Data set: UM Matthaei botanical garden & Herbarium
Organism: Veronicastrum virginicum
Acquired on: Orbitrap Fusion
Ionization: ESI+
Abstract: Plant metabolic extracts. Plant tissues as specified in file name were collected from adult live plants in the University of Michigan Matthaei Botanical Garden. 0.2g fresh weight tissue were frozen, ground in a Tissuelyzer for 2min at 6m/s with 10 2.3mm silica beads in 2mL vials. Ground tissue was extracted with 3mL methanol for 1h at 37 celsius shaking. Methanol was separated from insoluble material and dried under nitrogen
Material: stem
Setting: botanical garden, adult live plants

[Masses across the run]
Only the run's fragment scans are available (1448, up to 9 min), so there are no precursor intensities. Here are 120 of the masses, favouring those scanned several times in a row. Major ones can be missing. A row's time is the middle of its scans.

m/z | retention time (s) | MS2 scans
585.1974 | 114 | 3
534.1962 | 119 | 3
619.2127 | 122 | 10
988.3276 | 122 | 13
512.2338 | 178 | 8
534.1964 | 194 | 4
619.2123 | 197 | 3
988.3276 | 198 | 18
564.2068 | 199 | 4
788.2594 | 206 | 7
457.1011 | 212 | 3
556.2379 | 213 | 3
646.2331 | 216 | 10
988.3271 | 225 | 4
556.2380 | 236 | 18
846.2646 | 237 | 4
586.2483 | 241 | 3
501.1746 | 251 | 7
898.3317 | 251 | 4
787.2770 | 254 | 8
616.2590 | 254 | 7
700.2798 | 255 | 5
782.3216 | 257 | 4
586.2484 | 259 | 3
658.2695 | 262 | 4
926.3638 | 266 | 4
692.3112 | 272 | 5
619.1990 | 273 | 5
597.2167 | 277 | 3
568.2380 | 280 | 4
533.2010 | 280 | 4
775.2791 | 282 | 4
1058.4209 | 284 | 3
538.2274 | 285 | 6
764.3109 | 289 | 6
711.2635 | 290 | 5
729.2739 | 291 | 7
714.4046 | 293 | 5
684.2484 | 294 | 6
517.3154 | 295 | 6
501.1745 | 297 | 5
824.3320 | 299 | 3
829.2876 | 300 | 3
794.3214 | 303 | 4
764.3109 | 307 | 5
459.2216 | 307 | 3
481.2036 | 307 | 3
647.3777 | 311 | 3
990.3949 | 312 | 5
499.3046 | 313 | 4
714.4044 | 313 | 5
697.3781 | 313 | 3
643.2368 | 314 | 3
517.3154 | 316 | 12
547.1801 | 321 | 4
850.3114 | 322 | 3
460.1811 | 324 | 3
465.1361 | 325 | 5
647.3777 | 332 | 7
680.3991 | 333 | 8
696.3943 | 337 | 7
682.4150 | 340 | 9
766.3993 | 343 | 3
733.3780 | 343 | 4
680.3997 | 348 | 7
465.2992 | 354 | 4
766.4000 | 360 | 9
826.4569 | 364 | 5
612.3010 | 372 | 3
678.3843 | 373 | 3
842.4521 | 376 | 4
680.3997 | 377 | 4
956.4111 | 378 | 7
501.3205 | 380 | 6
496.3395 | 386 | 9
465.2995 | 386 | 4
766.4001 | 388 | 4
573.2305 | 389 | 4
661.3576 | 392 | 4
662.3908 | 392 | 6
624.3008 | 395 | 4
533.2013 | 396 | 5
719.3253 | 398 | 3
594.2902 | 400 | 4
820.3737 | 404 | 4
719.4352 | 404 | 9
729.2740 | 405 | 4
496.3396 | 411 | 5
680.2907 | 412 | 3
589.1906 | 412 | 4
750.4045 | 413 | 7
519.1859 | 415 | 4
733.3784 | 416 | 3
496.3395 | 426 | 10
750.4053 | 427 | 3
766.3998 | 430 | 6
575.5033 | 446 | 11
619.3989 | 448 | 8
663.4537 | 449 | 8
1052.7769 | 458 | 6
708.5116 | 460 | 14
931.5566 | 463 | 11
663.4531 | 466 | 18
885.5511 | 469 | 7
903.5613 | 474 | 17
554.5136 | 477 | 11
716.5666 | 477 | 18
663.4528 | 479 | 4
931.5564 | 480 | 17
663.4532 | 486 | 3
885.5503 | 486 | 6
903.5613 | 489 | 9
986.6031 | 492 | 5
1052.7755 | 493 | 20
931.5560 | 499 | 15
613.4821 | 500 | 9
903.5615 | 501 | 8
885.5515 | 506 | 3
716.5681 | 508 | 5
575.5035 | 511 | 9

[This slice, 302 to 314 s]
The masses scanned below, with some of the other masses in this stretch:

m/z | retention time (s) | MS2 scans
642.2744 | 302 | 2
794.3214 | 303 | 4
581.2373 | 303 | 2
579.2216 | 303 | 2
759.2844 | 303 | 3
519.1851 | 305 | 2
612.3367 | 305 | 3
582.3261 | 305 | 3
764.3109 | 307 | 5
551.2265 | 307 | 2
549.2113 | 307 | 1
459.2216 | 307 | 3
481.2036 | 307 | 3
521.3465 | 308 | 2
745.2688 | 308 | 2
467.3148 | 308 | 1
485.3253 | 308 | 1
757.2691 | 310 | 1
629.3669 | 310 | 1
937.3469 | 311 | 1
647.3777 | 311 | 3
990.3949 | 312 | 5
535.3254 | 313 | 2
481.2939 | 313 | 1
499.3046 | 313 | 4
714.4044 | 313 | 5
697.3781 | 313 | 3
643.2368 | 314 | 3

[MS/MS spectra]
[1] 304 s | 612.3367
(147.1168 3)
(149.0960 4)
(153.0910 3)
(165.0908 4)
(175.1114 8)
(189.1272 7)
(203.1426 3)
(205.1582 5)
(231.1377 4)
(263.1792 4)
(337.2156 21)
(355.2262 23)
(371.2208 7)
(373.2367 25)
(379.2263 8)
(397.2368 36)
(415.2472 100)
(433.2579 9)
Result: Likely formula C31H46O11 ([M+NH4]+, ion C31H50NO11+).
Peak assignments: 433.2579: C25H37O6+; 415.2472: C25H35O5+; 373.2367: C23H33O4+; 371.2208: C23H31O4+; 355.2262: C23H31O3+; 263.1792: C20H23+; 205.1582: C14H21O+; 189.1272: C13H17O+; 175.1114: C12H15O+; 165.0908: C10H13O2+

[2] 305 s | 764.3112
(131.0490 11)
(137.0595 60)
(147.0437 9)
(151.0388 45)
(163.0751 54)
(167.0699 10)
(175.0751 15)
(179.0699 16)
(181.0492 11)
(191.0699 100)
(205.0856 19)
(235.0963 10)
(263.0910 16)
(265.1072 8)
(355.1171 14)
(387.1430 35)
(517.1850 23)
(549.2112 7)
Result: Likely formula C37H46O16 ([M+NH4]+, ion C37H50NO16+).
Peak assignments: 387.1430: C21H23O7+; 355.1171: C20H19O6+; 265.1072: C14H17O5+; 263.0910: C14H15O5+; 235.0963: C13H15O4+; 205.0856: C12H13O3+; 191.0699: C11H11O3+; 181.0492: C9H9O4+; 179.0699: C10H11O3+; 175.0751: C11H11O2+; 167.0699: C9H11O3+; 163.0751: C10H11O2+; 151.0388: C8H7O3+; 147.0437: C9H7O2+; 137.0595: C8H9O2+; 131.0490: C9H7O+

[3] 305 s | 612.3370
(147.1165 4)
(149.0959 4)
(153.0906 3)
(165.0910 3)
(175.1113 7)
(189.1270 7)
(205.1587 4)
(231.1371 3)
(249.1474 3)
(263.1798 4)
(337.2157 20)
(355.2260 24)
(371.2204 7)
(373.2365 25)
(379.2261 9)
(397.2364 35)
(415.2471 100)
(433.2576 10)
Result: Likely formula C31H46O11 ([M+NH4]+, ion C31H50NO11+).
Peak assignments: 433.2576: C25H37O6+; 415.2471: C25H35O5+; 373.2365: C23H33O4+; 371.2204: C23H31O4+; 355.2260: C23H31O3+; 205.1587: C14H21O+; 189.1270: C13H17O+; 175.1113: C12H15O+; 149.0959: C10H13O+

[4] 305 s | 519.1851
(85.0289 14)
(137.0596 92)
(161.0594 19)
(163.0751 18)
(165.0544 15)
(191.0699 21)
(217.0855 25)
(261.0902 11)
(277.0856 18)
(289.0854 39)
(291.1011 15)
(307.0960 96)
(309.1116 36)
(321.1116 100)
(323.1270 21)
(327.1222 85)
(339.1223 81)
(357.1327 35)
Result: Ion formula C26H31O11+; adduct and structure open.
Peak assignments: 357.1327: C20H21O6+; 339.1223: C20H19O5+; 327.1222: C19H19O5+; 323.1270: C20H19O4+; 321.1116: C20H17O4+; 309.1116: C19H17O4+; 307.0960: C19H15O4+; 291.1011: C19H15O3+; 277.0856: C18H13O3+; 261.0902: C18H13O2+; 217.0855: C13H13O3+; 191.0699: C11H11O3+; 165.0544: C9H9O3+; 163.0751: C10H11O2+; 161.0594: C10H9O2+; 137.0596: C8H9O2+; 85.0289: C4H5O2+

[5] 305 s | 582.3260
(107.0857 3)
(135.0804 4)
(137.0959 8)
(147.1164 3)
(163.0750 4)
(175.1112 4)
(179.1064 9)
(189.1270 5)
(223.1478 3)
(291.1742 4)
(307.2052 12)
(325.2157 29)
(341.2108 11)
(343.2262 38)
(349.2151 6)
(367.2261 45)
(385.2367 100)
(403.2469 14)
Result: [M+NH4]+ of C30H44O10; a weak lead is CC(=O)C1C(O)CC2(C)C3CC=C4C(CC(OC5OC(CO)C(O)C(O)C5O)C(=O)C4(C)C)C3(C)C(=O)CC12C or something close to it.
Structure candidates for C30H44O10 [M+NH4]+, most likely first: CC(=O)C1C(O)CC2(C)C3CC=C4C(CC(OC5OC(CO)C(O)C(O)C5O)C(=O)C4(C)C)C3(C)C(=O)CC12C 0.39; something else 0.61
Peak assignments: 403.2469: C24H35O5+; 385.2367: C24H33O4+; 343.2262: C22H31O3+; 341.2108: C22H29O3+; 325.2157: C22H29O2+; 307.2052: C22H27O+; 291.1742: C21H23O+; 189.1270: C13H17O+; 179.1064: C11H15O2+; 175.1112: C12H15O+; 163.0750: C10H11O2+; 137.0959: C9H13O+; 135.0804: C9H11O+

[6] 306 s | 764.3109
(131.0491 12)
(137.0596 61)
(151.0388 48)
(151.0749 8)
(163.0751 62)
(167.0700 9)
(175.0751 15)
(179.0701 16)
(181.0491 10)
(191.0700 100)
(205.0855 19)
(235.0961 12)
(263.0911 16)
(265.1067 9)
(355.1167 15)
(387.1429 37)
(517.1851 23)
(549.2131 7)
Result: Likely formula C37H46O16 ([M+NH4]+, ion C37H50NO16+).
Peak assignments: 387.1429: C21H23O7+; 355.1167: C20H19O6+; 265.1067: C14H17O5+; 263.0911: C14H15O5+; 235.0961: C13H15O4+; 205.0855: C12H13O3+; 191.0700: C11H11O3+; 181.0491: C9H9O4+; 179.0701: C10H11O3+; 175.0751: C11H11O2+; 167.0700: C9H11O3+; 163.0751: C10H11O2+; 151.0749: C9H11O2+; 151.0388: C8H7O3+; 137.0596: C8H9O2+; 131.0491: C9H7O+

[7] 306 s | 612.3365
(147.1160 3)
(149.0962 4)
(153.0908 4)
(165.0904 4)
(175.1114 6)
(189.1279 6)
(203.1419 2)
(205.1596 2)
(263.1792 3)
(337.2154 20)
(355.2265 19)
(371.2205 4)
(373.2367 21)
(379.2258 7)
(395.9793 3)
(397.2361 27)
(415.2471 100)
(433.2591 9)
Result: Likely formula C31H46O11 ([M+NH4]+, ion C31H50NO11+).
Peak assignments: 433.2591: C25H37O6+; 415.2471: C25H35O5+; 373.2367: C23H33O4+; 355.2265: C23H31O3+; 189.1279: C13H17O+; 175.1114: C12H15O+

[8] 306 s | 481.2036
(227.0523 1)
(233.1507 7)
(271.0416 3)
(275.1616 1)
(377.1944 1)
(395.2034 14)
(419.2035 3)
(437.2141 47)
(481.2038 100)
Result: Likely formula C22H34O10 ([M+Na]+, ion C22H34NaO10+).
Structure candidates for C22H34O10 [M+Na]+, most likely first: CC1=CC(=O)CC(C)(C)C1CCC(C)OC1OC(COC(=O)CC(=O)O)C(O)C(O)C1O 0.35; something else 0.65
Peak assignments: 481.2038: C22H34NaO10+ (precursor); 437.2141: C21H34NaO8+; 419.2035: C21H32NaO7+; 395.2034: C19H32NaO7+; 271.0416: C9H12NaO8+; 233.1507: C13H22NaO2+

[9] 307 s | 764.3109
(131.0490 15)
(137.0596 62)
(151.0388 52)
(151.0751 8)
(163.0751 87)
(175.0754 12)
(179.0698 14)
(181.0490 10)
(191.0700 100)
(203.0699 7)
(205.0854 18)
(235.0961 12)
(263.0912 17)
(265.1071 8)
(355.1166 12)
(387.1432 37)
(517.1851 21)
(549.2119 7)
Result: Likely formula C37H46O16 ([M+NH4]+, ion C37H50NO16+).
Peak assignments: 387.1432: C21H23O7+; 355.1166: C20H19O6+; 265.1071: C14H17O5+; 263.0912: C14H15O5+; 235.0961: C13H15O4+; 205.0854: C12H13O3+; 203.0699: C12H11O3+; 191.0700: C11H11O3+; 181.0490: C9H9O4+; 179.0698: C10H11O3+; 175.0754: C11H11O2+; 163.0751: C10H11O2+; 151.0751: C9H11O2+; 151.0388: C8H7O3+; 137.0596: C8H9O2+; 131.0490: C9H7O+

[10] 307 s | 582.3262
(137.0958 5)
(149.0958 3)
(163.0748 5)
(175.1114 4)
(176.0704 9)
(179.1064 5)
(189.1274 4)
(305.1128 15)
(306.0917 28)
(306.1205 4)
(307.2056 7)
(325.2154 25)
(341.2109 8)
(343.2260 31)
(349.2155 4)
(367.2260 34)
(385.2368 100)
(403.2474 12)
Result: Ion formula C30H48NO10+; adduct and structure open.
Peak assignments: 403.2474: C24H35O5+; 385.2368: C24H33O4+; 343.2260: C22H31O3+; 341.2109: C22H29O3+; 325.2154: C22H29O2+; 307.2056: C22H27O+; 306.0917: C22H12NO+; 189.1274: C13H17O+; 179.1064: C11H15O2+; 176.0704: C10H10NO2+; 175.1114: C12H15O+; 163.0748: C10H11O2+; 137.0958: C9H13O+

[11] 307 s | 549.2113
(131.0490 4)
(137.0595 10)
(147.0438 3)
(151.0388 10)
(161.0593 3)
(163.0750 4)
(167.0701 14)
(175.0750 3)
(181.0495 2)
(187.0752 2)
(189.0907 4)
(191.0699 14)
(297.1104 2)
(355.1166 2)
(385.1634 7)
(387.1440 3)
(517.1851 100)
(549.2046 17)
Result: Best ion formula, uncertain: C31H33O9+. This ion alone may not settle the call.
Peak assignments: 517.1851: C30H29O8+; 385.1634: C22H25O6+; 191.0699: C11H11O3+; 189.0907: C12H13O2+; 167.0701: C9H11O3+; 151.0388: C8H7O3+; 137.0595: C8H9O2+

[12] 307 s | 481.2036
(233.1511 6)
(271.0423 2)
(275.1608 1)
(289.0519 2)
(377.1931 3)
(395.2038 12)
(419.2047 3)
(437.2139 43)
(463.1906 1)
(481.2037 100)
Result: Likely formula C22H34O10 ([M+Na]+, ion C22H34NaO10+).
Structure candidates for C22H34O10 [M+Na]+, most likely first: CC1=CC(=O)CC(C)(C)C1CCC(C)OC1OC(COC(=O)CC(=O)O)C(O)C(O)C1O 0.35; something else 0.65
Peak assignments: 481.2037: C22H34NaO10+ (precursor); 437.2139: C21H34NaO8+; 419.2047: C21H32NaO7+; 395.2038: C19H32NaO7+; 377.1931: C19H30NaO6+; 271.0423: C9H12NaO8+; 233.1511: C13H22NaO2+

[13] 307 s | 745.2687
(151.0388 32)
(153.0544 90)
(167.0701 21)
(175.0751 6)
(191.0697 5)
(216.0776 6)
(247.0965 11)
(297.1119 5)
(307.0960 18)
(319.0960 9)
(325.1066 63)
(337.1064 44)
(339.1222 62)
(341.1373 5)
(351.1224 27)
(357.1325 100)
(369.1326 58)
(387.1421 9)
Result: Best ion formula, uncertain: C37H45O16+.
Peak assignments: 369.1326: C21H21O6+; 357.1325: C20H21O6+; 351.1224: C21H19O5+; 341.1373: C20H21O5+; 339.1222: C20H19O5+; 337.1064: C20H17O5+; 325.1066: C19H17O5+; 319.0960: C20H15O4+; 307.0960: C19H15O4+; 297.1119: C18H17O4+; 247.0965: C14H15O4+; 191.0697: C11H11O3+; 175.0751: C11H11O2+; 167.0701: C9H11O3+; 153.0544: C8H9O3+; 151.0388: C8H7O3+

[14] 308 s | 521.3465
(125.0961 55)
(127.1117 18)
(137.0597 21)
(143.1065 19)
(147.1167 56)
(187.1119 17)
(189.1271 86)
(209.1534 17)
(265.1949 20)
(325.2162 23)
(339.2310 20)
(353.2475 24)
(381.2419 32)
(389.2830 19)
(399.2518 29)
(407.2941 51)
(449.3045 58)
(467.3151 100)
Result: Likely formula C30H48O7 ([M+H]+, ion C30H49O7+).
Peak assignments: 467.3151: C30H43O4+; 449.3045: C30H41O3+; 407.2941: C28H39O2+; 389.2830: C28H37O+; 265.1949: C20H25+; 209.1534: C13H21O2+; 189.1271: C13H17O+; 187.1119: C13H15O+; 147.1167: C11H15+; 143.1065: C8H15O2+; 137.0597: C8H9O2+; 127.1117: C8H15O+; 125.0961: C8H13O+

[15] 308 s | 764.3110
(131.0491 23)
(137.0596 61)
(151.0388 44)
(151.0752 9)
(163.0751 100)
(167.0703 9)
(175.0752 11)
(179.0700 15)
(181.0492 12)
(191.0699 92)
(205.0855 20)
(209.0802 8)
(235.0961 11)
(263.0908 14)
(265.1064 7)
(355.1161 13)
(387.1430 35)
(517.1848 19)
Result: Likely formula C37H46O16 ([M+NH4]+, ion C37H50NO16+).
Peak assignments: 387.1430: C21H23O7+; 265.1064: C14H17O5+; 263.0908: C14H15O5+; 235.0961: C13H15O4+; 209.0802: C11H13O4+; 205.0855: C12H13O3+; 191.0699: C11H11O3+; 181.0492: C9H9O4+; 179.0700: C10H11O3+; 175.0752: C11H11O2+; 167.0703: C9H11O3+; 163.0751: C10H11O2+; 151.0752: C9H11O2+; 151.0388: C8H7O3+; 137.0596: C8H9O2+; 131.0491: C9H7O+

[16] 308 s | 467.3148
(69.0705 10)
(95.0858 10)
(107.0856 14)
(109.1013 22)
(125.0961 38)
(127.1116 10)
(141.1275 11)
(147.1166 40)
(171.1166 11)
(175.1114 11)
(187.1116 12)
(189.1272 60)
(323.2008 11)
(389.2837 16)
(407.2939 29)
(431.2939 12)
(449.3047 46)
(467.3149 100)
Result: Ion formula C30H43O4+; adduct and structure open.
Peak assignments: 467.3149: C30H43O4+ (precursor); 449.3047: C30H41O3+; 431.2939: C30H39O2+; 407.2939: C28H39O2+; 389.2837: C28H37O+; 323.2008: C22H27O2+; 189.1272: C13H17O+; 187.1116: C13H15O+; 175.1114: C12H15O+; 171.1166: C13H15+; 147.1166: C11H15+; 141.1275: C9H17O+; 127.1116: C8H15O+; 125.0961: C8H13O+; 109.1013: C8H13+; 107.0856: C8H11+; 95.0858: C7H11+; 69.0705: C5H9+

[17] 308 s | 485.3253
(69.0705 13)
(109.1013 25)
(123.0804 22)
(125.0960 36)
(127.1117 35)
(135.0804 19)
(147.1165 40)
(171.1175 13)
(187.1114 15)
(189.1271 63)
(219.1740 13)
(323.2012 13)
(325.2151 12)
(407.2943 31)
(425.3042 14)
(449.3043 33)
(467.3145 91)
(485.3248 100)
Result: Ion formula C30H45O5+; adduct and structure open. Class: Steroids and steroid derivatives.
Peak assignments: 485.3248: C30H45O5+ (precursor); 467.3145: C30H43O4+; 449.3043: C30H41O3+; 425.3042: C28H41O3+; 407.2943: C28H39O2+; 325.2151: C22H29O2+; 323.2012: C22H27O2+; 219.1740: C15H23O+; 189.1271: C13H17O+; 187.1114: C13H15O+; 171.1175: C13H15+; 147.1165: C11H15+; 135.0804: C9H11O+; 127.1117: C8H15O+; 125.0960: C8H13O+; 123.0804: C8H11O+; 109.1013: C8H13+; 69.0705: C5H9+

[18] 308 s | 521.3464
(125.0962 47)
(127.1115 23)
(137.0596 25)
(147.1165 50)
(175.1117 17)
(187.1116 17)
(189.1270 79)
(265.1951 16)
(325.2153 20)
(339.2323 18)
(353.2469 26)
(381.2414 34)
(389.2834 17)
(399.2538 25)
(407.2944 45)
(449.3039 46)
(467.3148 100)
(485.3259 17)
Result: Likely formula C30H48O7 ([M+H]+, ion C30H49O7+).
Peak assignments: 485.3259: C30H45O5+; 467.3148: C30H43O4+; 449.3039: C30H41O3+; 407.2944: C28H39O2+; 389.2834: C28H37O+; 265.1951: C20H25+; 189.1270: C13H17O+; 187.1116: C13H15O+; 175.1117: C12H15O+; 147.1165: C11H15+; 137.0596: C8H9O2+; 127.1115: C8H15O+; 125.0962: C8H13O+

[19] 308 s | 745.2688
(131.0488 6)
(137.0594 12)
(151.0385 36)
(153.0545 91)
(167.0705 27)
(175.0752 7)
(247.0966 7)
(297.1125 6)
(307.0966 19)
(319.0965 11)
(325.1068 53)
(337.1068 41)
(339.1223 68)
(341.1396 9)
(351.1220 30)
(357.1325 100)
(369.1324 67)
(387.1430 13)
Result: Best ion formula, uncertain: C37H45O16+.
Peak assignments: 387.1430: C21H23O7+; 369.1324: C21H21O6+; 357.1325: C20H21O6+; 351.1220: C21H19O5+; 341.1396: C20H21O5+; 339.1223: C20H19O5+; 337.1068: C20H17O5+; 325.1068: C19H17O5+; 319.0965: C20H15O4+; 307.0966: C19H15O4+; 297.1125: C18H17O4+; 247.0966: C14H15O4+; 175.0752: C11H11O2+; 167.0705: C9H11O3+; 153.0545: C8H9O3+; 151.0385: C8H7O3+; 137.0594: C8H9O2+; 131.0488: C9H7O+

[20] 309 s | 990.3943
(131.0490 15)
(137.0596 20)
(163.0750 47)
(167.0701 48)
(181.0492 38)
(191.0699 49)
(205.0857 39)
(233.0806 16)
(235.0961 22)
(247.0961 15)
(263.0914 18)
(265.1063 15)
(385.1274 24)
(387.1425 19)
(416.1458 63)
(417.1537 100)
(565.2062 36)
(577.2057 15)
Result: Ion formula C48H64NO21+; adduct and structure open.
Peak assignments: 577.2057: C32H33O10+; 565.2062: C31H33O10+; 417.1537: C22H25O8+; 416.1458: C32H18N+; 387.1425: C21H23O7+; 385.1274: C21H21O7+; 265.1063: C14H17O5+; 263.0914: C14H15O5+; 247.0961: C14H15O4+; 235.0961: C13H15O4+; 233.0806: C13H13O4+; 205.0857: C12H13O3+; 191.0699: C11H11O3+; 181.0492: C9H9O4+; 167.0701: C9H11O3+; 163.0750: C10H11O2+; 137.0596: C8H9O2+; 131.0490: C9H7O+

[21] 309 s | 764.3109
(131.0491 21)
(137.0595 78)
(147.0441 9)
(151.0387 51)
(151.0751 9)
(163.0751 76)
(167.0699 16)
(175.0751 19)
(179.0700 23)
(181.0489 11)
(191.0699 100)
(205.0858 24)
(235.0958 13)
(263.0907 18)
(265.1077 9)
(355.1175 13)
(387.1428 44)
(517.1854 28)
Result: Likely formula C37H46O16 ([M+NH4]+, ion C37H50NO16+). Class: Lignan glycosides.
Peak assignments: 387.1428: C21H23O7+; 355.1175: C20H19O6+; 265.1077: C14H17O5+; 263.0907: C14H15O5+; 235.0958: C13H15O4+; 205.0858: C12H13O3+; 191.0699: C11H11O3+; 181.0489: C9H9O4+; 179.0700: C10H11O3+; 175.0751: C11H11O2+; 167.0699: C9H11O3+; 163.0751: C10H11O2+; 151.0751: C9H11O2+; 151.0387: C8H7O3+; 147.0441: C9H7O2+; 137.0595: C8H9O2+; 131.0491: C9H7O+

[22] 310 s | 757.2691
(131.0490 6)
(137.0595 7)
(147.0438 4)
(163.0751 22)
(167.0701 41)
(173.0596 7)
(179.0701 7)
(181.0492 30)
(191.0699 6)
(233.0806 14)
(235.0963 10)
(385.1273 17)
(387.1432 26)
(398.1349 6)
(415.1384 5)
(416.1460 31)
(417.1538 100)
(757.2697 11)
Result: Best ion formula, uncertain: C38H45O16+.
Peak assignments: 757.2697: C38H45O16+ (precursor); 417.1538: C22H25O8+; 416.1460: C22H24O8+•; 415.1384: C22H23O8+; 387.1432: C21H23O7+; 385.1273: C21H21O7+; 235.0963: C13H15O4+; 233.0806: C13H13O4+; 191.0699: C11H11O3+; 181.0492: C9H9O4+; 179.0701: C10H11O3+; 173.0596: C11H9O2+; 167.0701: C9H11O3+; 163.0751: C10H11O2+; 137.0595: C8H9O2+; 131.0490: C9H7O+

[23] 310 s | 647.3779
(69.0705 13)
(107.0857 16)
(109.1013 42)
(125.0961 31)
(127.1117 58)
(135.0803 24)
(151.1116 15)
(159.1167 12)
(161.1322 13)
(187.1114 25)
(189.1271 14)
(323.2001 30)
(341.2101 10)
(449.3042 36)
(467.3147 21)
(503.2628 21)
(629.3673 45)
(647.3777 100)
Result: Likely formula C36H54O10 ([M+H]+, ion C36H55O10+).
Peak assignments: 647.3777: C36H55O10+ (precursor); 629.3673: C36H53O9+; 503.2628: C28H39O8+; 467.3147: C30H43O4+; 449.3042: C30H41O3+; 341.2101: C22H29O3+; 323.2001: C22H27O2+; 189.1271: C13H17O+; 187.1114: C13H15O+; 161.1322: C12H17+; 159.1167: C12H15+; 151.1116: C10H15O+; 135.0803: C9H11O+; 127.1117: C8H15O+; 125.0961: C8H13O+; 109.1013: C8H13+; 107.0857: C8H11+; 69.0705: C5H9+

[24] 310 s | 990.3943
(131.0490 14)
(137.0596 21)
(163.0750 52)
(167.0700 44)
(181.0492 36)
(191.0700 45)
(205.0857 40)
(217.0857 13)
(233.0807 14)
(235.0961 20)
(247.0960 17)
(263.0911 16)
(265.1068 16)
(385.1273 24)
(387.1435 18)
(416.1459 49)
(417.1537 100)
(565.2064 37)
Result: Ion formula C48H64NO21+; adduct and structure open.
Peak assignments: 565.2064: C31H33O10+; 417.1537: C22H25O8+; 416.1459: C32H18N+; 387.1435: C21H23O7+; 385.1273: C21H21O7+; 265.1068: C14H17O5+; 263.0911: C14H15O5+; 247.0960: C14H15O4+; 235.0961: C13H15O4+; 233.0807: C13H13O4+; 217.0857: C13H13O3+; 205.0857: C12H13O3+; 191.0700: C11H11O3+; 181.0492: C9H9O4+; 167.0700: C9H11O3+; 163.0750: C10H11O2+; 137.0596: C8H9O2+; 131.0490: C9H7O+

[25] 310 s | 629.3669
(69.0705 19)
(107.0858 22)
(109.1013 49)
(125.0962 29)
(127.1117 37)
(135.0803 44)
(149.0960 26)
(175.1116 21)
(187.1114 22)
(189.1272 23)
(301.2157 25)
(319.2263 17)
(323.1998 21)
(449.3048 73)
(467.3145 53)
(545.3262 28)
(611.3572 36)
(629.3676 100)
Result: Comes out with scan 23, and the two masses fit one molecule, C36H54O10, as [M+H]+ there and [M+H-H2O]+ here. The ion is then C36H53O9+.
Peak assignments: 629.3676: C36H53O9+ (precursor); 611.3572: C36H51O8+; 545.3262: C35H45O5+; 467.3145: C30H43O4+; 449.3048: C30H41O3+; 323.1998: C22H27O2+; 319.2263: C20H31O3+; 301.2157: C20H29O2+; 189.1272: C13H17O+; 187.1114: C13H15O+; 175.1116: C12H15O+; 149.0960: C10H13O+; 135.0803: C9H11O+; 127.1117: C8H15O+; 125.0962: C8H13O+; 109.1013: C8H13+; 107.0858: C8H11+; 69.0705: C5H9+

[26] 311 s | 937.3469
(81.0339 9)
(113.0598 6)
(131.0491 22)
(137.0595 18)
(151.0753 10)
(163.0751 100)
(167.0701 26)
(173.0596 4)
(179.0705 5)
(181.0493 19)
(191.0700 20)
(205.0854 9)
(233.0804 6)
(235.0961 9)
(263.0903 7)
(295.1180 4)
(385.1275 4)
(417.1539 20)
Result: Fragments with one fitting formula: 113.0598 C6H9O2+, 81.0339 C5H5O+.

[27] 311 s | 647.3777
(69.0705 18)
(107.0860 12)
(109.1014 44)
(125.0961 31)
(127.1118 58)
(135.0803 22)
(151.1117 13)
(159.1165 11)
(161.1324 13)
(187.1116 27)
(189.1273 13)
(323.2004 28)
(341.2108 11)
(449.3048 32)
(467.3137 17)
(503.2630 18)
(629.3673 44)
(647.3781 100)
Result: Likely formula C36H54O10 ([M+H]+, ion C36H55O10+). Class: Steroids and steroid derivatives.
Peak assignments: 647.3781: C36H55O10+ (precursor); 629.3673: C36H53O9+; 503.2630: C28H39O8+; 467.3137: C30H43O4+; 449.3048: C30H41O3+; 341.2108: C22H29O3+; 323.2004: C22H27O2+; 189.1273: C13H17O+; 187.1116: C13H15O+; 161.1324: C12H17+; 159.1165: C12H15+; 151.1117: C10H15O+; 135.0803: C9H11O+; 127.1118: C8H15O+; 125.0961: C8H13O+; 109.1014: C8H13+; 107.0860: C8H11+; 69.0705: C5H9+

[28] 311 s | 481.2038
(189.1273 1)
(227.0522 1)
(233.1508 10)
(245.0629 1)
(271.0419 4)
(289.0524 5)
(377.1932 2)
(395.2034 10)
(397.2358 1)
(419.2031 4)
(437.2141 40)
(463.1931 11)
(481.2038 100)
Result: Likely formula C22H34O10 ([M+Na]+, ion C22H34NaO10+).
Structure candidates for C22H34O10 [M+Na]+, most likely first: CC1=CC(=O)CC(C)(C)C1CCC(C)OC1OC(COC(=O)CC(=O)O)C(O)C(O)C1O 0.29; something else 0.71
Peak assignments: 481.2038: C22H34NaO10+ (precursor); 463.1931: C22H32NaO9+; 437.2141: C21H34NaO8+; 419.2031: C21H32NaO7+; 395.2034: C19H32NaO7+; 377.1932: C19H30NaO6+; 289.0524: C9H14NaO9+; 271.0419: C9H12NaO8+; 233.1508: C13H22NaO2+

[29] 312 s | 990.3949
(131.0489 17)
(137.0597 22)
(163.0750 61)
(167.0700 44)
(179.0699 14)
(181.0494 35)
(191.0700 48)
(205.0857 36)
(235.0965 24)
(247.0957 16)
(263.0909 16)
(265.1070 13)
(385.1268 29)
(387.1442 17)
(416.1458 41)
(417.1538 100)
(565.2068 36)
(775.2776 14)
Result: Ion formula C48H64NO21+; adduct and structure open.
Peak assignments: 775.2776: C38H47O17+; 565.2068: C31H33O10+; 417.1538: C22H25O8+; 416.1458: C32H18N+; 387.1442: C21H23O7+; 385.1268: C21H21O7+; 265.1070: C14H17O5+; 263.0909: C14H15O5+; 247.0957: C14H15O4+; 235.0965: C13H15O4+; 205.0857: C12H13O3+; 191.0700: C11H11O3+; 181.0494: C9H9O4+; 179.0699: C10H11O3+; 167.0700: C9H11O3+; 163.0750: C10H11O2+; 137.0597: C8H9O2+; 131.0489: C9H7O+

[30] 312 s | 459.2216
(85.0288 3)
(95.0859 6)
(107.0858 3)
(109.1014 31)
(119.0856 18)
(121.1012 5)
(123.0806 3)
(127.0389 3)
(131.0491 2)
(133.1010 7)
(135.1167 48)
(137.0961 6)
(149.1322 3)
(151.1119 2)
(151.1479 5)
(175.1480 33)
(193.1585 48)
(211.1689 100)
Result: Comes out with scan 8, and together they fit one molecule, C22H34O10, as [M+Na]+ there and [M+H]+ here. [M+H]+ of C22H34O10; a weak lead is CC1=CC(=O)CC(C)(C)C1CCC(C)OC1OC(COC(=O)CC(=O)O)C(O)C(O)C1O or something close to it.
Peak assignments: 211.1689: C13H23O2+; 193.1585: C13H21O+; 175.1480: C13H19+; 151.1479: C11H19+; 137.0961: C9H13O+; 135.1167: C10H15+; 133.1010: C10H13+; 121.1012: C9H13+; 119.0856: C9H11+; 109.1014: C8H13+; 95.0859: C7H11+

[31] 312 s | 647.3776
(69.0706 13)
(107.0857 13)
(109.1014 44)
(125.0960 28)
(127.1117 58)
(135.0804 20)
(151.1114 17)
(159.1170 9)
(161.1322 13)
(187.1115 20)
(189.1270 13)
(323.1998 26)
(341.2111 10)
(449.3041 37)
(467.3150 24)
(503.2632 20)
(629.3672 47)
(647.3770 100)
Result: Likely formula C36H54O10 ([M+H]+, ion C36H55O10+).
Peak assignments: 647.3770: C36H55O10+ (precursor); 629.3672: C36H53O9+; 503.2632: C28H39O8+; 467.3150: C30H43O4+; 449.3041: C30H41O3+; 341.2111: C22H29O3+; 323.1998: C22H27O2+; 189.1270: C13H17O+; 187.1115: C13H15O+; 161.1322: C12H17+; 159.1170: C12H15+; 151.1114: C10H15O+; 135.0804: C9H11O+; 127.1117: C8H15O+; 125.0960: C8H13O+; 109.1014: C8H13+; 107.0857: C8H11+; 69.0706: C5H9+

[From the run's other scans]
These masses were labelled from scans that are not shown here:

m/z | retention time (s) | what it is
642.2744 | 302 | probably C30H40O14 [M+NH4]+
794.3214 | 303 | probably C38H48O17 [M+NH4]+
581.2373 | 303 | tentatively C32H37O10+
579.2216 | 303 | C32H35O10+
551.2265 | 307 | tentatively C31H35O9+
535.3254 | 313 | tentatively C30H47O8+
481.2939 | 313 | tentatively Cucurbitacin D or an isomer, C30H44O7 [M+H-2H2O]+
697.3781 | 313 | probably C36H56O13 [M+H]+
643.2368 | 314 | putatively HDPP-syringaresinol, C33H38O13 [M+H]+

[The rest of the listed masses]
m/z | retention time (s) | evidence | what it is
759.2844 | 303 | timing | probably [M+H-H2O]+ of the molecule that gives 794.3214 (C38H48O17)
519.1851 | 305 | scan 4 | C26H31O11+
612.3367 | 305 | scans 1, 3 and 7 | probably C31H46O11 [M+NH4]+
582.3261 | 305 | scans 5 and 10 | tentatively CC(=O)C1C(O)CC2(C)C3CC=C4C(CC(OC5OC(CO)C(O)C(O)C5O)C(=O)C4(C)C)C3(C)C(=O)CC12C or an isomer, C30H44O10 [M+NH4]+
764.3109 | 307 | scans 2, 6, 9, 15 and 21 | probably C37H46O16 [M+NH4]+
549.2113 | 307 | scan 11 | tentatively C31H33O9+
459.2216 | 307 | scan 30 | tentatively CC1=CC(=O)CC(C)(C)C1CCC(C)OC1OC(COC(=O)CC(=O)O)C(O)C(O)C1O or an isomer, C22H34O10 [M+H]+
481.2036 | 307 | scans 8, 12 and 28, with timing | probably [M+Na]+ of the molecule that gives 459.2216 (C22H34O10)
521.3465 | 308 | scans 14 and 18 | probably C30H48O7 [M+H]+
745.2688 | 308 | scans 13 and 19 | tentatively C37H45O16+
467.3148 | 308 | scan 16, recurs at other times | C30H43O4+ (perhaps background, or a peak's tail)
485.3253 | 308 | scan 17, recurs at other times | C30H45O5+ (perhaps background, or a peak's tail)
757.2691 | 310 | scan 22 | tentatively C38H45O16+
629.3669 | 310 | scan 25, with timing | probably [M+H-H2O]+ of the molecule that gives 647.3777 (C36H54O10)
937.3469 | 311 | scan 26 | unknown
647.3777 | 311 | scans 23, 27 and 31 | probably C36H54O10 [M+H]+
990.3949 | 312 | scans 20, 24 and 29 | C48H64NO21+
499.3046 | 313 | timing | probably [M+H-H2O]+ of the molecule that gives 481.2939 (tentatively Cucurbitacin D or an isomer)
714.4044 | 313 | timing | probably [M+NH4]+ of the molecule that gives 697.3781 (C36H56O13)

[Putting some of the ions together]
- At 303 s, 2 masses probably come from one molecule, C38H48O17: 794.3214 [M+NH4]+ and 759.2844 [M+H-H2O]+.
- At 307 s, 2 masses probably come from one molecule, tentatively CC1=CC(=O)CC(C)(C)C1CCC(C)OC1OC(COC(=O)CC(=O)O)C(O)C(O)C1O or an isomer (C22H34O10): 459.2216 [M+H]+ and 481.2036 [M+Na]+.
- At 311 s, 2 masses probably come from one molecule, C36H54O10: 647.3777 [M+H]+ and 629.3669 [M+H-H2O]+.
- At 313 s, 2 masses probably come from one molecule, tentatively Cucurbitacin D or an isomer (C30H44O7): 481.2939 [M+H-2H2O]+ and 499.3046 [M+H-H2O]+.
- At 313 s, 2 masses probably come from one molecule, C36H56O13: 697.3781 [M+H]+ and 714.4044 [M+NH4]+.